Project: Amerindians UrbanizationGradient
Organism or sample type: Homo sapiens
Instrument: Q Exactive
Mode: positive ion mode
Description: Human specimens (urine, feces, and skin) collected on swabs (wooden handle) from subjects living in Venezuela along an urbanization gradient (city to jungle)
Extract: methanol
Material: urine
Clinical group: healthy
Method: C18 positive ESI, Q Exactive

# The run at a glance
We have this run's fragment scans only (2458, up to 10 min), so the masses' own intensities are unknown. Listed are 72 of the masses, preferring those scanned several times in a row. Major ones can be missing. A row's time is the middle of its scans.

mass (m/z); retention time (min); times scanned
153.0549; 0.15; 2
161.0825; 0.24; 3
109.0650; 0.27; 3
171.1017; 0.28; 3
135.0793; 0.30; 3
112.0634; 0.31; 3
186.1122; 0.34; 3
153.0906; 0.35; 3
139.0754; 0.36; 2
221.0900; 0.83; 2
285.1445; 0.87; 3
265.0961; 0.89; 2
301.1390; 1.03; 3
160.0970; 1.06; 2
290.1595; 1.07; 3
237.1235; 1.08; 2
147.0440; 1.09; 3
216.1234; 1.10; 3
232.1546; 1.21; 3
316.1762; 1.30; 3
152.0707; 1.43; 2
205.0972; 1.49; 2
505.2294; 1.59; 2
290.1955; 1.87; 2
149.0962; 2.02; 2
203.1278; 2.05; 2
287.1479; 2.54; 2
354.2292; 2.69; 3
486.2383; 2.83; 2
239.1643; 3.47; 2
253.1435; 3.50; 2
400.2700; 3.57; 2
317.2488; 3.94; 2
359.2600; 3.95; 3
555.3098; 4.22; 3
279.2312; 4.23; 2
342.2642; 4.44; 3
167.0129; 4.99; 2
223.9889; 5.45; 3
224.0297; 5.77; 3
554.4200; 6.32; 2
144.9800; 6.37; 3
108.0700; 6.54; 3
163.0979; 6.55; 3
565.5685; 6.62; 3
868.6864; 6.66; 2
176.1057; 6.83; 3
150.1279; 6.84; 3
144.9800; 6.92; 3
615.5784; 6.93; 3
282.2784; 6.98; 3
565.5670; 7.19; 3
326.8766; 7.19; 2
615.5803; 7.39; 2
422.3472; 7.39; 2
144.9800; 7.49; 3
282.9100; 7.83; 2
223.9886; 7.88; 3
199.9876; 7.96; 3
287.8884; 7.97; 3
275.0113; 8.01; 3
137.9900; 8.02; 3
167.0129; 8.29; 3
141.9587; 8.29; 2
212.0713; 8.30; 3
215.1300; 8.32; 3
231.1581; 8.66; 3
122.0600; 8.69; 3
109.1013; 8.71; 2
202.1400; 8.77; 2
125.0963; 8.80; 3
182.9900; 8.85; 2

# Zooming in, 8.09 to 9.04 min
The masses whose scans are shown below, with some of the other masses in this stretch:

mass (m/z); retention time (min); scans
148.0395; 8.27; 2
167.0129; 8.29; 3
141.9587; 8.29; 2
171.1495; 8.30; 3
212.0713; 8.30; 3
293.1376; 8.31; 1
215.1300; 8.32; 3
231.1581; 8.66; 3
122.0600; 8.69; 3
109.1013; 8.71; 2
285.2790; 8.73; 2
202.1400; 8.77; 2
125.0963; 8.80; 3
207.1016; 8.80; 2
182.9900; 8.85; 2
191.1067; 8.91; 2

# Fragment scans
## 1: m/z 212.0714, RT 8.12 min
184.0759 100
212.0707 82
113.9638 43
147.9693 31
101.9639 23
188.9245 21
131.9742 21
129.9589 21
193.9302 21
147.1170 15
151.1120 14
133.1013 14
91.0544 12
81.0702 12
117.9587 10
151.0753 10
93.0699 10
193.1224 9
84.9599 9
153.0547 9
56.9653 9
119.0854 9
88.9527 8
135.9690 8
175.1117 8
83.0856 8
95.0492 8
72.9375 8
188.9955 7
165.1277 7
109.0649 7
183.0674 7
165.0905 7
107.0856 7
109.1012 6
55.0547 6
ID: Precursor loses CO to 184.0759. Fragments with one fitting formula: 133.1013 C10H13+, 91.0544 C7H7+, 55.0547 C4H7+. No formula scored well. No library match.

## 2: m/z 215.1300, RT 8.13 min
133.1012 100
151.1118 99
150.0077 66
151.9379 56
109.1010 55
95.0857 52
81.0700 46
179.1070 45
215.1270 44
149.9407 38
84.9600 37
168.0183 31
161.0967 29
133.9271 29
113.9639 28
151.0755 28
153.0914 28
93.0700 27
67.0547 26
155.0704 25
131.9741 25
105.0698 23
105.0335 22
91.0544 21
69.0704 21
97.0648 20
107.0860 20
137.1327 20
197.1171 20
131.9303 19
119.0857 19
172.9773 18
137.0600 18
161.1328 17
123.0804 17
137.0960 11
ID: Fragments with one fitting formula: 161.1328 C12H17+, 137.1327 C10H17+, 109.1010 C8H13+, 107.0860 C8H11+, 95.0857 C7H11+, 93.0700 C7H9+, 81.0700 C6H9+, 69.0704 C5H9+, 67.0547 C5H7+. No formula scored well. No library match.

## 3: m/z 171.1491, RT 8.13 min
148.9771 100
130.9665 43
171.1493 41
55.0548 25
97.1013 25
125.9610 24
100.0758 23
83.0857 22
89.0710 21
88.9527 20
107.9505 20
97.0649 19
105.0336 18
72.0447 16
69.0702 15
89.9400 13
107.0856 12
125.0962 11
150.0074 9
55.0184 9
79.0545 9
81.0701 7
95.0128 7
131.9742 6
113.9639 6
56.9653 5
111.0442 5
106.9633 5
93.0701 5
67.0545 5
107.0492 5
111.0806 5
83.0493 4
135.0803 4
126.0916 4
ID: Ion formula probably C9H19N2O+. This scan alone may not settle the call. Some main peaks are unassigned, so the spectrum may be mixed.

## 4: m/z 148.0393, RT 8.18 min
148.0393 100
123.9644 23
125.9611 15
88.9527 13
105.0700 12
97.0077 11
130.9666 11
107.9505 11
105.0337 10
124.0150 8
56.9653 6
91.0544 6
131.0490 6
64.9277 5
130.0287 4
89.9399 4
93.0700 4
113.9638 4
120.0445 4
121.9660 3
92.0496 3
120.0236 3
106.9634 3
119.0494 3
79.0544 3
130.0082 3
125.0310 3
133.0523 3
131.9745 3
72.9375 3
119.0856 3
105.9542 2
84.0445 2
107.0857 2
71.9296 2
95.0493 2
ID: Ion formula probably C8H6NO2+. This spectrum alone may not be enough to confirm it.

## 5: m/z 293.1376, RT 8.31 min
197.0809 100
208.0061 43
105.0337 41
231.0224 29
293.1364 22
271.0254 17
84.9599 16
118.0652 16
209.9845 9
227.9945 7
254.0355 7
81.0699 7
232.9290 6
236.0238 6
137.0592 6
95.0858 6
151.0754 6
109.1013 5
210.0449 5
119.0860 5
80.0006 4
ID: Fragments with one fitting formula: 118.0652 C8H8N+, 109.1013 C8H13+, 95.0858 C7H11+, 81.0699 C6H9+. No formula scored well. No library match.

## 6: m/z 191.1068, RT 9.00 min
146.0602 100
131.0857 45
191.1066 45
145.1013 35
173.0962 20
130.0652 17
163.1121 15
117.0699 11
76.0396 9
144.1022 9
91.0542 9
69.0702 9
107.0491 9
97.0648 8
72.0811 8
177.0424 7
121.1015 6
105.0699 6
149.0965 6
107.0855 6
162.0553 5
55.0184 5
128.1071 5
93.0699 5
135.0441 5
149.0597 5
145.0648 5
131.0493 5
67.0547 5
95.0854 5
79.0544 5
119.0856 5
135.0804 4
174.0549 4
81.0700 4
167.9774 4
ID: The ion is C12H15O2+.
Candidates, with the chance of each:
Ligustilide, CCCC=C1OC(=O)C2=C1CCC=C2 as [M+H]+: 0.16
2-[4-oxo-5-[(Z)-pent-2-enyl]cyclopent-2-en-1-yl]acetic acid, CCC=CCC1C(=O)C=CC1CC(=O)O as [M+H-H2O]+: 0.04
other: 0.80
Fragment ions:
55.0184 C3H3O+
67.0547 C5H7+
69.0702 C5H9+
79.0544 C6H7+
81.0700 C6H9+
91.0542 C7H7+
93.0699 C7H9+ loss of C5H6O2
95.0854 C7H11+ loss of C5H4O2
97.0648 C6H9O+ loss of C6H6O
105.0699 C8H9+ loss of C4H6O2
107.0491 C7H7O+ loss of C5H8O
107.0855 C8H11+ loss of C4H4O2
117.0699 C9H9+ loss of C3H6O2
119.0856 C9H11+ loss of C3H4O2
121.1015 C9H13+ loss of C3H2O2
131.0493 C9H7O+ loss of C3H8O
131.0857 C10H11+ loss of C2H4O2
135.0441 C8H7O2+ loss of C4H8
135.0804 C9H11O+ loss of C3H4O
145.0648 C10H9O+ loss of C2H6O
145.1013 C11H13+ loss of CH2O2
149.0597 C9H9O2+ loss of C3H6
149.0965 C10H13O+ loss of C2H2O
163.1121 C11H15O+ loss of CO
173.0962 C12H13O+ loss of H2O
191.1066 C12H15O2+ precursor

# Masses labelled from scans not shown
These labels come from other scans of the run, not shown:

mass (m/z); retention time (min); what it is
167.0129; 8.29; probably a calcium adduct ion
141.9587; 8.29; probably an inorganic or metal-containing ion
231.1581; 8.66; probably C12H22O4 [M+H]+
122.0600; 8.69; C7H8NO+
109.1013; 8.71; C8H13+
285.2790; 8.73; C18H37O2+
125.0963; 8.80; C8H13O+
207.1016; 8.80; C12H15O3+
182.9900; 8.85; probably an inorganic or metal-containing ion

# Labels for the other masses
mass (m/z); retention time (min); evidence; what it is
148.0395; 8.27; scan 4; tentatively C8H6NO2+
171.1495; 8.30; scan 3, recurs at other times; tentatively C9H19N2O+ (the spectrum may be mixed) (perhaps background, or a peak's tail)
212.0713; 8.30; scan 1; unassigned
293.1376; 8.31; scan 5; unassigned
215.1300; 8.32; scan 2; unassigned
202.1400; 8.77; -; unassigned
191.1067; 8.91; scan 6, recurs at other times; C12H15O2+ (perhaps background, or a peak's tail)